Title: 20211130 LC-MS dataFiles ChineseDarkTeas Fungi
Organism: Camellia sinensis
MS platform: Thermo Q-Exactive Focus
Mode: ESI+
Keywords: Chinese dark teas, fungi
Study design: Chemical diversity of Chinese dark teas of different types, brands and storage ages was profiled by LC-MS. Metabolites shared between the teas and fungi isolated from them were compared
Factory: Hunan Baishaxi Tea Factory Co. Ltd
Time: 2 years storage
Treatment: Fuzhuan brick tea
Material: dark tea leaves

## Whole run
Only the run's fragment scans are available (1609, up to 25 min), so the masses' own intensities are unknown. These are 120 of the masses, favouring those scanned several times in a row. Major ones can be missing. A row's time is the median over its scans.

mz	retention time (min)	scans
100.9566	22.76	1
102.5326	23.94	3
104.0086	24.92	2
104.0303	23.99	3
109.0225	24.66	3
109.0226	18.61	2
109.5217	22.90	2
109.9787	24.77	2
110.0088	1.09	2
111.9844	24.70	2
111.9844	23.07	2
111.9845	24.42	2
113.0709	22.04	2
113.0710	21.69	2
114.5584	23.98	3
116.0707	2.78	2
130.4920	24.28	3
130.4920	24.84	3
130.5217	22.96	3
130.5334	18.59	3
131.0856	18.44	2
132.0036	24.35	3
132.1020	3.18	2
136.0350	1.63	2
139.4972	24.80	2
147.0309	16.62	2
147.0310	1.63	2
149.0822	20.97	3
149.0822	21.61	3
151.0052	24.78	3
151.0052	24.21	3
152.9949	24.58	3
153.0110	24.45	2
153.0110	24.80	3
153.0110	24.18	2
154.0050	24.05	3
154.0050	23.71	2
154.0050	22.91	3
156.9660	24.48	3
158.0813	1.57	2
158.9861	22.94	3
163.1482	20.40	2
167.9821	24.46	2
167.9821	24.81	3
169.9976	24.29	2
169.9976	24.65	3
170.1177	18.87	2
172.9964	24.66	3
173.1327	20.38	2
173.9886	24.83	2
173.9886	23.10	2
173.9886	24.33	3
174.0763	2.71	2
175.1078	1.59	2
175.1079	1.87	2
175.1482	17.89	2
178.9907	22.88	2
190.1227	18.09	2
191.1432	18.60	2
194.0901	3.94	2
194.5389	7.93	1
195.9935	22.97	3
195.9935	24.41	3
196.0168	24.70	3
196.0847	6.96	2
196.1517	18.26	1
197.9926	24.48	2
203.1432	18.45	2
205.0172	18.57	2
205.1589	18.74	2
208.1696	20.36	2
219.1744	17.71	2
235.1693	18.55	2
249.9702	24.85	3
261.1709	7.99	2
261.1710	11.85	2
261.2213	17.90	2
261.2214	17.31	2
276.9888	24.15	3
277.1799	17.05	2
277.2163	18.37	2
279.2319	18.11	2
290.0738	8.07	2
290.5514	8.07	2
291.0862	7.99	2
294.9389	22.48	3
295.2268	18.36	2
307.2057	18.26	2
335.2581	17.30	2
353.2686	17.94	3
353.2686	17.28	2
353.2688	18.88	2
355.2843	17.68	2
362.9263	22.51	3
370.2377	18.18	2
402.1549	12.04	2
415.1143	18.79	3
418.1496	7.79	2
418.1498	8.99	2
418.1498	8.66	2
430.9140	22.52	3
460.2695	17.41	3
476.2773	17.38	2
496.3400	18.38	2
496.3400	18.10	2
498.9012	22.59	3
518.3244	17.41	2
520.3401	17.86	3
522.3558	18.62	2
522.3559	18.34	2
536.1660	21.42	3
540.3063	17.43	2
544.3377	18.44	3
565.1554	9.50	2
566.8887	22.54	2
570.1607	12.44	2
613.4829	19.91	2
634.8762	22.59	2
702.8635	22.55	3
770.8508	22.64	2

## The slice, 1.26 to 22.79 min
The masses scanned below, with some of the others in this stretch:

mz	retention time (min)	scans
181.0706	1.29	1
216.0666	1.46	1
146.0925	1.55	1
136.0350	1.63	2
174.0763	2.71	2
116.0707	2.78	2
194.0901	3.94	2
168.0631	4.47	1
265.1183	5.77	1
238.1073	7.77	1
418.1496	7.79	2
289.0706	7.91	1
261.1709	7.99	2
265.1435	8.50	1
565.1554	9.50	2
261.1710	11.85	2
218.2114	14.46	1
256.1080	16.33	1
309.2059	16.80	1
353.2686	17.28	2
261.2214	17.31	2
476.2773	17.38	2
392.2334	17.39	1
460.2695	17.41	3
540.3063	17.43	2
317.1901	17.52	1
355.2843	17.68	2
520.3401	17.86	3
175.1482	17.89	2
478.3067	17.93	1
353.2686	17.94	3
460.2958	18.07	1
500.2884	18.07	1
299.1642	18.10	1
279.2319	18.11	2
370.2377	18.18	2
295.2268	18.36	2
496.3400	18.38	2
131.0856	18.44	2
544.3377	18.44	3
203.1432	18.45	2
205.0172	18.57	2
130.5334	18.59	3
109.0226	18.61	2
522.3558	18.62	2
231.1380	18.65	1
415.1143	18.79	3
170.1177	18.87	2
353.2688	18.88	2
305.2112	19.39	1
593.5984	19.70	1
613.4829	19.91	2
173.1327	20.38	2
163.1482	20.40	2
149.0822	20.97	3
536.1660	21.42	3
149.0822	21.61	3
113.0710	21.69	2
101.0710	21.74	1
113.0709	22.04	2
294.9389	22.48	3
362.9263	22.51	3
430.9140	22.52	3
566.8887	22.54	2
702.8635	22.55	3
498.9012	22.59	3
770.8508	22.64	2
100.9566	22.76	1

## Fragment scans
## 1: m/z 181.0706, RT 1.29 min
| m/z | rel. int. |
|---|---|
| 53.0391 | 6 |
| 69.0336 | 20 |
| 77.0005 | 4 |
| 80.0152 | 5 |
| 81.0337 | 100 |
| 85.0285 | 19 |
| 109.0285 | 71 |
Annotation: The ion is C6H13O6+. Likely class: Organooxygen compounds.
Assigned peaks: 109.0285 = C6H5O2+ | 85.0285 = C4H5O2+ | 81.0337 = C5H5O+ | 69.0336 = C4H5O+ | 53.0391 = C4H5+

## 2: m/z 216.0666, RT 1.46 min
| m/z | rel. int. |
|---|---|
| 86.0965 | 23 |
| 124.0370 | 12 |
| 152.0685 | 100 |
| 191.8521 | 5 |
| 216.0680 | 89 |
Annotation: Ion C7H15NNaO3S+, likely [M+Na]+ of C7H15NO3S; structure open. Likely class: Carboxylic acids and derivatives. Another ion of the same compound would help confirm this.
Assigned peaks: 216.0680 = C7H15NNaO3S+ precursor | 152.0685 = C6H11NNaO2+ (loss of CH4OS) | 124.0370 = C4H7NNaO2+ (loss of C3H8OS) | 86.0965 = C5H12N+ (loss of C2H3NaO3S)

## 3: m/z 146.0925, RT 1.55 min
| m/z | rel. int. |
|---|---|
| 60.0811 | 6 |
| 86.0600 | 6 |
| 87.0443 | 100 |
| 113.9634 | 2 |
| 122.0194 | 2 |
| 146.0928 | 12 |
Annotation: Tentatively 4-guanidinobutanoic acid, NC(N)=NCCCC(=O)O (C5H11N3O2, [M+H]+). Likely class: Carboxylic acids and derivatives.
Assigned peaks: 146.0928 = C5H12N3O2+ precursor | 87.0443 = C4H7O2+ (loss of CH5N3) | 86.0600 = C4H8NO+ (loss of CH4N2O) | 60.0811 = C3H10N+ (loss of C2H2N2O2)
Structure candidates for C5H11N3O2 [M+H]+, most likely first: 4-guanidinobutanoic acid, NC(N)=NCCCC(=O)O, p=54% | 4-(hydrazinylmethylideneamino)butanoic acid, NN=CNCCCC(=O)O, p=7% | none of these, p=39%

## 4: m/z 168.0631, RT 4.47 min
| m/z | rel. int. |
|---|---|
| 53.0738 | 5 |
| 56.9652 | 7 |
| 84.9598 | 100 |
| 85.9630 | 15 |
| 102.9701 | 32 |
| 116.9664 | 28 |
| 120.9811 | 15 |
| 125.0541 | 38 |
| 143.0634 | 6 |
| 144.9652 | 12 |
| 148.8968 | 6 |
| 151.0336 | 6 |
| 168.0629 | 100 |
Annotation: The ion is C6H11NNaO3+. Another ion of the same compound would help confirm this. Much of the strong signal is not assigned to this ion.

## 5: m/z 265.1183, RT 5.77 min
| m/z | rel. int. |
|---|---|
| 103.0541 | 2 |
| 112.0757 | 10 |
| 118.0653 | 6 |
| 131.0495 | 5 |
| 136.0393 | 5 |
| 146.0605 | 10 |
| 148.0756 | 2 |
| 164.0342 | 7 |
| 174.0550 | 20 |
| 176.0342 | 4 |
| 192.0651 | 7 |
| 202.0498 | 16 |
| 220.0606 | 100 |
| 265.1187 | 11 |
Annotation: Ion C13H17N2O4+, likely [M+H]+ of C13H16N2O4; structure open. Likely class: Benzene and substituted derivatives.
Assigned peaks: 265.1187 = C13H17N2O4+ precursor | 220.0606 = C11H10NO4+ (loss of C2H7N) | 202.0498 = C11H8NO3+ | 192.0651 = C10H10NO3+ (loss of C3H7NO) | 174.0550 = C10H8NO2+ (loss of C3H9NO2) | 164.0342 = C8H6NO3+ (loss of C5H11NO) | 146.0605 = C9H8NO+ (loss of C4H9NO3) | 136.0393 = C7H6NO2+ (loss of C6H11NO2) | 131.0495 = C9H7O+ (loss of C4H10N2O3) | 118.0653 = C8H8N+ (loss of C5H9NO4) | 112.0757 = C6H10NO+ (loss of C7H7NO3)

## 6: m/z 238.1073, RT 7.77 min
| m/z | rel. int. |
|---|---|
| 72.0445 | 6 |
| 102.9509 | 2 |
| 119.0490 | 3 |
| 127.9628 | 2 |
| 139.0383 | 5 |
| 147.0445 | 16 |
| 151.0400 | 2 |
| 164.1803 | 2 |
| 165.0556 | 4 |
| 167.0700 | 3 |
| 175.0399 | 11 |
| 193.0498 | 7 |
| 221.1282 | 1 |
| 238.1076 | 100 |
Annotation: The ion is C12H16NO4+.
Assigned peaks: 238.1076 = C12H16NO4+ precursor | 193.0498 = C10H9O4+ (loss of C2H7N) | 175.0399 = C10H7O3+ | 167.0700 = C9H11O3+ (loss of C3H5NO) | 165.0556 = C9H9O3+ (loss of C3H7NO) | 151.0400 = C8H7O3+ (loss of C4H9NO) | 147.0445 = C9H7O2+ (loss of C3H9NO2) | 139.0383 = C7H7O3+ (loss of C5H9NO) | 119.0490 = C8H7O+ (loss of C4H9NO3) | 72.0445 = C3H6NO+ (loss of C9H10O3)

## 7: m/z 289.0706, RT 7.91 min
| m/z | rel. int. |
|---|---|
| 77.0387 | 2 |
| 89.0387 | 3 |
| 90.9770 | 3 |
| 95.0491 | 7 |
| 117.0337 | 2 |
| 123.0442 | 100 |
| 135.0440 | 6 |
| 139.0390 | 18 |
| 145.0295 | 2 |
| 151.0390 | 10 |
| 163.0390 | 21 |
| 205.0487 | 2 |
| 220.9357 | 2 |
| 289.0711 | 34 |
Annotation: Level 3: related to the [M+H]+ ion of 3`,4,4`,5,7-Pentahydroxyflavan, Oc1cc(O)c2c(c1)OC(c1ccc(O)c(O)c1)CC2O, with -H2 (-2.0157 Da). Formula C15H12O6, [M+H]+. Treat the relationship as a lead only.
Assigned peaks: 289.0711 = C15H13O6+ precursor | 163.0390 = C9H7O3+ (loss of C6H6O3) | 151.0390 = C8H7O3+ (loss of C7H6O3) | 145.0295 = C9H5O2+ (loss of C6H8O4) | 139.0390 = C7H7O3+ (loss of C8H6O3) | 135.0440 = C8H7O2+ (loss of C7H6O4) | 123.0442 = C7H7O2+ (loss of C8H6O4) | 117.0337 = C8H5O+ (loss of C7H8O5) | 95.0491 = C6H7O+ (loss of C9H6O5) | 89.0387 = C7H5+ | 77.0387 = C6H5+

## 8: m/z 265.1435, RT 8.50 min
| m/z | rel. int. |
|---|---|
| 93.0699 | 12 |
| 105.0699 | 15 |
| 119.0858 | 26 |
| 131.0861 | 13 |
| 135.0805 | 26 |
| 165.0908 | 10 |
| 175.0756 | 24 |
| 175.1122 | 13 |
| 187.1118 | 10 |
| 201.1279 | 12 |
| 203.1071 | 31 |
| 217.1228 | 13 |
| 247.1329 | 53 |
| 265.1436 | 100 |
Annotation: The ion is C15H21O4+.
Assigned peaks: 265.1436 = C15H21O4+ precursor | 247.1329 = C15H19O3+ (loss of H2O) | 217.1228 = C14H17O2+ (loss of CH4O2) | 203.1071 = C13H15O2+ (loss of C2H6O2) | 201.1279 = C14H17O+ (loss of CH2O2 + H2O) | 187.1118 = C13H15O+ (loss of C2H6O3) | 175.1122 = C12H15O+ (loss of C3H6O3) | 175.0756 = C11H11O2+ (loss of C4H10O2) | 165.0908 = C10H13O2+ (loss of C5H8O2) | 135.0805 = C9H11O+ (loss of C6H10O3) | 131.0861 = C10H11+ (loss of C5H10O4) | 119.0858 = C9H11+ (loss of C6H10O4) | 105.0699 = C8H9+ (loss of C7H12O4) | 93.0699 = C7H9+ (loss of C8H12O4)

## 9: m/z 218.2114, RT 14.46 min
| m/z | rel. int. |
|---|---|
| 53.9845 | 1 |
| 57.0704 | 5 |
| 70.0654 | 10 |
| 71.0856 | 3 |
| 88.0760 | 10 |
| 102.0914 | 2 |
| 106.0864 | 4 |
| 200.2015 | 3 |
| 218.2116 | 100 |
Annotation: The ion is C12H28NO2+.
Assigned peaks: 218.2116 = C12H28NO2+ precursor | 200.2015 = C12H26NO+ (loss of H2O) | 106.0864 = C4H12NO2+ (loss of C8H16) | 102.0914 = C5H12NO+ (loss of C7H16O) | 88.0760 = C4H10NO+ (loss of C8H18O) | 71.0856 = C5H11+ (loss of C7H17NO2) | 70.0654 = C4H8N+ | 57.0704 = C4H9+ (loss of C8H19NO2)

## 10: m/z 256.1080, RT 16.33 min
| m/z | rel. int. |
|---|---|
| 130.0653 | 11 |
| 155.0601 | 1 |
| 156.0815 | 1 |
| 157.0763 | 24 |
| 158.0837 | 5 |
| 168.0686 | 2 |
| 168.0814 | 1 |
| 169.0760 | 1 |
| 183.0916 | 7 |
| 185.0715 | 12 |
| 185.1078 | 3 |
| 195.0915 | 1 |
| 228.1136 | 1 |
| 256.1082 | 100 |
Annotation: The ion is C14H14N3O2+.
Assigned peaks: 256.1082 = C14H14N3O2+ precursor | 228.1136 = C13H14N3O+ (loss of CO) | 195.0915 = C13H11N2+ (loss of CH3NO2) | 185.1078 = C12H13N2+ (loss of C2HNO2) | 185.0715 = C11H9N2O+ (loss of C3H5NO) | 183.0916 = C12H11N2+ (loss of C2H3NO2) | 169.0760 = C11H9N2+ (loss of C3H5NO2) | 168.0814 = C12H10N+ (loss of C2H4N2O2) | 158.0837 = C10H10N2+• | 157.0763 = C10H9N2+ (loss of C4H5NO2) | 156.0815 = C11H10N+ (loss of C3H4N2O2) | 155.0601 = C10H7N2+ (loss of C4H7NO2) | 130.0653 = C9H8N+ (loss of C5H6N2O2)

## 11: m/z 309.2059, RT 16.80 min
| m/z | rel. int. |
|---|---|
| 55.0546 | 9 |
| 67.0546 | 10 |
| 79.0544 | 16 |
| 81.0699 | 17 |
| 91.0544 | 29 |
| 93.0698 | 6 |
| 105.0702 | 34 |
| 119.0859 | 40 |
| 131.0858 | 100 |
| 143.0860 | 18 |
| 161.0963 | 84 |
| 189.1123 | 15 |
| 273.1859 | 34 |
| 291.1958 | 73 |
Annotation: The ion is C18H29O4+.
Assigned peaks: 291.1958 = C18H27O3+ (loss of H2O) | 273.1859 = C18H25O2+ (loss of 2 H2O) | 189.1123 = C9H17O4+ (loss of C9H12) | 161.0963 = C11H13O+ (loss of C7H16O3) | 143.0860 = C11H11+ | 131.0858 = C10H11+ (loss of C8H18O4) | 119.0859 = C9H11+ (loss of C9H18O4) | 105.0702 = C8H9+ | 93.0698 = C7H9+ | 91.0544 = C7H7+ | 81.0699 = C6H9+ | 79.0544 = C6H7+ | 67.0546 = C5H7+ | 55.0546 = C4H7+

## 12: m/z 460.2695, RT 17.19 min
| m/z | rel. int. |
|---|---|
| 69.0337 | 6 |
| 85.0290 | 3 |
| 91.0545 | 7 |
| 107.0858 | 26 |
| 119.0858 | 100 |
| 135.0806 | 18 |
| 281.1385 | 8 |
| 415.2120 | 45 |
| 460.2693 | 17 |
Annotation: Formula only (level 4): ion C26H38NO6+; adduct uncertain.
Assigned peaks: 460.2693 = C26H38NO6+ precursor | 415.2120 = C24H31O6+ (loss of C2H7N) | 281.1385 = C15H21O5+ (loss of C11H17NO) | 135.0806 = C9H11O+ | 119.0858 = C9H11+ | 107.0858 = C8H11+ | 91.0545 = C7H7+ | 69.0337 = C4H5O+

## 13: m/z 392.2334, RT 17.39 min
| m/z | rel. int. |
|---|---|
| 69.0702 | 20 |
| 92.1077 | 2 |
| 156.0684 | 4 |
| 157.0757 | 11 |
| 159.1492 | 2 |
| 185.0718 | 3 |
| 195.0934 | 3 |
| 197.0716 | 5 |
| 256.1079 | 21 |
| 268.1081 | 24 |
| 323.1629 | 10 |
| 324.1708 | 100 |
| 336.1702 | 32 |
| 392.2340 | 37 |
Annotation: Level 3: related to the [M+H]+ ion of neoechinulin A, C=CC(C)(C)c1[nH]c2ccccc2c1C=C1NC(=O)C(C)NC1=O, with +C5H8 (+68.0626 Da). Formula C24H29N3O2, [M+H]+. The formula is firmer than the structure.
Assigned peaks: 392.2340 = C24H30N3O2+ precursor | 336.1702 = C20H22N3O2+ (loss of C4H8) | 324.1708 = C19H22N3O2+ (loss of C5H8) | 323.1629 = C19H21N3O2+• | 268.1081 = C15H14N3O2+ (loss of C9H16) | 256.1079 = C14H14N3O2+ (loss of C10H16) | 197.0716 = C12H9N2O+ (loss of C12H21NO) | 185.0718 = C11H9N2O+ | 157.0757 = C10H9N2+ | 69.0702 = C5H9+

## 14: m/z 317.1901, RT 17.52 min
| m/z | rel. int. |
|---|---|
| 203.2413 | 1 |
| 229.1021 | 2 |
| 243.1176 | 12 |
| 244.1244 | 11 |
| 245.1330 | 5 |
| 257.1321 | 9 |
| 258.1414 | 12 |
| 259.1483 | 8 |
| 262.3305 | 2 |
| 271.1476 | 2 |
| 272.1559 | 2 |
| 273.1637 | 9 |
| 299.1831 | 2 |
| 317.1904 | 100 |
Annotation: The ion is C23H25O+.
Assigned peaks: 317.1904 = C23H25O+ precursor | 273.1637 = C21H21+ (loss of C2H4O) | 272.1559 = C21H20+• | 271.1476 = C21H19+ (loss of C2H6O) | 259.1483 = C20H19+ (loss of C3H6O) | 258.1414 = C20H18+• | 257.1321 = C20H17+ (loss of C3H8O) | 245.1330 = C19H17+ (loss of C4H8O) | 244.1244 = C19H16+• | 243.1176 = C19H15+ (loss of C4H10O) | 229.1021 = C18H13+ (loss of C5H12O)

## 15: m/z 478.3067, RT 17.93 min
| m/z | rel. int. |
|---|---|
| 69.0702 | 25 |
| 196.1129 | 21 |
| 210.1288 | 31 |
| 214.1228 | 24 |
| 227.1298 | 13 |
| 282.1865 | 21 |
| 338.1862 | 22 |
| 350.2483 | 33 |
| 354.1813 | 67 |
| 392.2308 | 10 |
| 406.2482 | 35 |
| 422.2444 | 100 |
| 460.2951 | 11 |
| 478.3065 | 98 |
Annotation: Ion C29H40N3O3+, likely [M+H]+ of C29H39N3O3; structure open.
Assigned peaks: 478.3065 = C29H40N3O3+ precursor | 422.2444 = C25H32N3O3+ (loss of C4H8) | 354.1813 = C20H24N3O3+ (loss of C9H16) | 350.2483 = C24H32NO+ (loss of C5H8N2O2) | 338.1862 = C20H24N3O2+ (loss of C9H16O) | 282.1865 = C19H24NO+ (loss of C10H16N2O2) | 214.1228 = C14H16NO+ | 210.1288 = C15H16N+ | 196.1129 = C14H14N+ | 69.0702 = C5H9+

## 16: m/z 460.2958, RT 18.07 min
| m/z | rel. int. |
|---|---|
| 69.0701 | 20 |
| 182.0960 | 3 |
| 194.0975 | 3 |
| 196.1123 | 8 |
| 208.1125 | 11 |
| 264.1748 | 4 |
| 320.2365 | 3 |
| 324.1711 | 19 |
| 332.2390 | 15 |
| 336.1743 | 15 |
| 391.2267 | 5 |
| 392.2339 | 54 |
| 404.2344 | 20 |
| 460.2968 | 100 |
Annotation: Ion C29H38N3O2+, likely [M+H]+ of C29H37N3O2; structure open.
Assigned peaks: 460.2968 = C29H38N3O2+ precursor | 404.2344 = C25H30N3O2+ (loss of C4H8) | 392.2339 = C24H30N3O2+ (loss of C5H8) | 324.1711 = C19H22N3O2+ (loss of C10H16) | 264.1748 = C19H22N+ (loss of C10H16N2O2) | 208.1125 = C15H14N+ | 196.1123 = C14H14N+ | 194.0975 = C14H12N+ | 182.0960 = C13H12N+ | 69.0701 = C5H9+
Structure candidates for C29H37N3O2 [M+H]+, most likely first: C=CC(C)(C)c1[nH]c2c(C=CC(=C)C)cc(CC=C(C)C)cc2c1CC1N=C(O)C(C)N=C1O (in silico), p=7% | C=CC(C)(C)c1[nH]c2c(C=CC(=C)C)c(CC=C(C)C)ccc2c1CC1NC(=O)C(C)NC1=O (in silico), p=5% | C=CC(C)(C)c1[nH]c2ccc(C=CC(=C)C)c(CC=C(C)C)c2c1CC1NC(=O)C(C)NC1=O (in silico), p=3% | none of these, p=85%

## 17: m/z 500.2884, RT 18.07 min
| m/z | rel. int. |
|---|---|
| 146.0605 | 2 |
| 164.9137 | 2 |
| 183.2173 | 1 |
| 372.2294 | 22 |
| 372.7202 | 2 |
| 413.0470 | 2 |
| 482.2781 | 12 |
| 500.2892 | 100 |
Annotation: Ion C29H39N3NaO3+, likely [M+Na]+ of C29H39N3O3; structure open. Another ion of the same compound would help confirm this.
Assigned peaks: 500.2892 = C29H39N3NaO3+ precursor | 482.2781 = C29H37N3NaO2+ (loss of H2O) | 146.0605 = C9H8NO+

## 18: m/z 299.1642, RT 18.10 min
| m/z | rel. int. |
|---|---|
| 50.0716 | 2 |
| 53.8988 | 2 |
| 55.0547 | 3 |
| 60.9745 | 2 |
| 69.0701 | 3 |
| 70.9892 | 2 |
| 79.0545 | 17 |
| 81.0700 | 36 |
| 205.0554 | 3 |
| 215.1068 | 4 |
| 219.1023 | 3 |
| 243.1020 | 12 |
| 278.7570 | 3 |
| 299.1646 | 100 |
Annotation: The ion is C19H23O3+.
Assigned peaks: 299.1646 = C19H23O3+ precursor | 243.1020 = C15H15O3+ (loss of C4H8) | 219.1023 = C13H15O3+ (loss of C6H8) | 215.1068 = C14H15O2+ (loss of C5H8O) | 81.0700 = C6H9+ | 79.0545 = C6H7+ | 69.0701 = C5H9+ | 55.0547 = C4H7+

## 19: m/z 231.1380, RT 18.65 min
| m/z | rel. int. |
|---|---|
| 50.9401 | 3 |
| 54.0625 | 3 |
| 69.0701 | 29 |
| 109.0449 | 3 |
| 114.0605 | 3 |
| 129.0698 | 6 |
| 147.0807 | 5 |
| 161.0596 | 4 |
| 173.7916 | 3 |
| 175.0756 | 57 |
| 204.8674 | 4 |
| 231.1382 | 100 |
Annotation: Ion C15H19O2+, likely [M+H]+ of C15H18O2; structure open.
Assigned peaks: 231.1382 = C15H19O2+ precursor | 175.0756 = C11H11O2+ (loss of C4H8) | 161.0596 = C10H9O2+ (loss of C5H10) | 147.0807 = C10H11O+ (loss of C5H8O) | 129.0698 = C10H9+ (loss of C5H10O2) | 69.0701 = C5H9+ (loss of C10H10O2)

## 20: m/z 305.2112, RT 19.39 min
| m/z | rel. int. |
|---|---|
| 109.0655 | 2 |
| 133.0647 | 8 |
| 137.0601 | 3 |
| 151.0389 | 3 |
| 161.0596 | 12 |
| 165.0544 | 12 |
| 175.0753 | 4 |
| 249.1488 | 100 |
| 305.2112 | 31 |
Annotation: [M+H]+ of C19H28O3. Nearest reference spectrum Flavoglaucin, CCCCCCCc1c(O)cc(CC=C(C)C)c(O)c1C=O; the fit is partial, so an isomer is as likely. The spectrum does not separate it from CCCC=CCCc1c(O)cc(CCC(C)C)c(O)c1C=O.
Assigned peaks: 305.2112 = C19H29O3+ precursor | 249.1488 = C15H21O3+ (loss of C4H8) | 175.0753 = C11H11O2+ (loss of C8H18O) | 165.0544 = C9H9O3+ (loss of C10H20) | 161.0596 = C10H9O2+ (loss of C9H20O) | 151.0389 = C8H7O3+ (loss of C11H22) | 137.0601 = C8H9O2+ (loss of C11H20O) | 133.0647 = C9H9O+ (loss of C10H20O2) | 109.0655 = C7H9O+ (loss of C12H20O2)

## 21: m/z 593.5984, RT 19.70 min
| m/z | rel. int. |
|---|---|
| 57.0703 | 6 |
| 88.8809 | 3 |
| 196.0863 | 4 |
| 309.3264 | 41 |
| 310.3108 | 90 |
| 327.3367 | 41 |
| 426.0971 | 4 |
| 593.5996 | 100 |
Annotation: [M+H]+ of C38H76N2O2; a weak lead is CCCCCCCCCCCCCCCCCC(=O)NCCNC(=O)CCCCCCCCCCCCCCCCC or something close to it. Likely class: Fatty Acyls.
Assigned peaks: 593.5996 = C38H77N2O2+ precursor | 327.3367 = C20H43N2O+ | 310.3108 = C20H40NO+ | 309.3264 = C20H41N2+ | 57.0703 = C4H9+
Structure candidates for C38H76N2O2 [M+H]+, most likely first: CCCCCCCCCCCCCCCCCC(=O)NCCNC(=O)CCCCCCCCCCCCCCCCC, p=43% | none of these, p=57%

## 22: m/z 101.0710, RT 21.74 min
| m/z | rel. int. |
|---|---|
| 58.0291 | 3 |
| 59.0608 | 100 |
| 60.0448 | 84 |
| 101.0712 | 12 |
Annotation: The ion is C4H9N2O+.
Assigned peaks: 101.0712 = C4H9N2O+ precursor | 60.0448 = C2H6NO+ (loss of C2H3N) | 59.0608 = C2H7N2+ (loss of C2H2O)

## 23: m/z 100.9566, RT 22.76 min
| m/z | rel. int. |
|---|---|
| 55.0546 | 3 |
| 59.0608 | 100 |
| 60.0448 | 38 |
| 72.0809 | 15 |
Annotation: No confident match or formula.

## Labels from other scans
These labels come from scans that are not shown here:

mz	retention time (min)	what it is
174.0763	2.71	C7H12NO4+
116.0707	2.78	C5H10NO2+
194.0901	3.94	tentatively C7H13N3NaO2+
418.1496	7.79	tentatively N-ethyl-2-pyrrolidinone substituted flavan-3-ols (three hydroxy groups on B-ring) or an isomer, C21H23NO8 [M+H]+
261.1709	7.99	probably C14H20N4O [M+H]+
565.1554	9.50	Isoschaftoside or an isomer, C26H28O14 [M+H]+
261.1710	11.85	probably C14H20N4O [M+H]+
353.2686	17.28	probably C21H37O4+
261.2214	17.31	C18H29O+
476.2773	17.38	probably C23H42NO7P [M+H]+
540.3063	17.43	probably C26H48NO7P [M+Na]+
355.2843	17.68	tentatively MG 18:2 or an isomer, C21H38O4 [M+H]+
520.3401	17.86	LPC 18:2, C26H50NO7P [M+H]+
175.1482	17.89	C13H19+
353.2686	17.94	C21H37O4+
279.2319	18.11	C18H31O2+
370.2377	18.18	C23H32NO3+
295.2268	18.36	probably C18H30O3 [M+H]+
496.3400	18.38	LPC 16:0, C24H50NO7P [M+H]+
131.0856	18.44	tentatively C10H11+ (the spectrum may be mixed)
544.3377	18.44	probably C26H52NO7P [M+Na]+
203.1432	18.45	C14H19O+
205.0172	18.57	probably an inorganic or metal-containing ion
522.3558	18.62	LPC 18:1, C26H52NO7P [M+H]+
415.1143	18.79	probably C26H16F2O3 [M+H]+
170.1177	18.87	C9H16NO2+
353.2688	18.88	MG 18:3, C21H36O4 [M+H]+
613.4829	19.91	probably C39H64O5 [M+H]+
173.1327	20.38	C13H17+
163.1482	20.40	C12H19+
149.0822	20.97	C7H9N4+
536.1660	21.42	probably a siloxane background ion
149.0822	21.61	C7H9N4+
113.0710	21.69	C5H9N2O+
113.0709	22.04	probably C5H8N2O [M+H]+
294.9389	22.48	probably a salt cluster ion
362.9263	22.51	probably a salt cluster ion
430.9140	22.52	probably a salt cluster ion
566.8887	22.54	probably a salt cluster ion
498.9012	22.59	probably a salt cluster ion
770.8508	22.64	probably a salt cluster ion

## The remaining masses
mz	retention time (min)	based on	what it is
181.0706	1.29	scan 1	C6H13O6+
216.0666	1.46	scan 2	probably C7H15NO3S [M+Na]+
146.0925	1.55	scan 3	tentatively 4-guanidinobutanoic acid, C5H11N3O2 [M+H]+
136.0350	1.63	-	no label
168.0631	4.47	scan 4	probably C6H11NNaO3+ (the spectrum may be mixed)
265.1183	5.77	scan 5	probably C13H16N2O4 [M+H]+
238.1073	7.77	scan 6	C12H16NO4+
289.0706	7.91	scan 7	probably C15H12O6 [M+H]+
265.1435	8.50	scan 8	C15H21O4+
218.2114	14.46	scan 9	C12H28NO2+
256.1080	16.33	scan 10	C14H14N3O2+
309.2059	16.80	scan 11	C18H29O4+
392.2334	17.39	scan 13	probably C24H29N3O2 [M+H]+
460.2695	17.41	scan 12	C26H38NO6+
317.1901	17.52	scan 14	C23H25O+
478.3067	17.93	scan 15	probably C29H39N3O3 [M+H]+
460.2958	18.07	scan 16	probably C29H37N3O2 [M+H]+
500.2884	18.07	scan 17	probably C29H39N3O3 [M+Na]+
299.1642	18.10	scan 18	C19H23O3+
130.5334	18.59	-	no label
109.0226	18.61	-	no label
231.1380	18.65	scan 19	probably C15H18O2 [M+H]+
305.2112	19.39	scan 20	tentatively Flavoglaucin or an isomer, C19H28O3 [M+H]+
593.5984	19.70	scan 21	tentatively CCCCCCCCCCCCCCCCCC(=O)NCCNC(=O)CCCCCCCCCCCCCCCCC or an isomer, C38H76N2O2 [M+H]+, usually a lab contaminant
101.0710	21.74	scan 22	C4H9N2O+
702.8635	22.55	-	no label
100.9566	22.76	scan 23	no label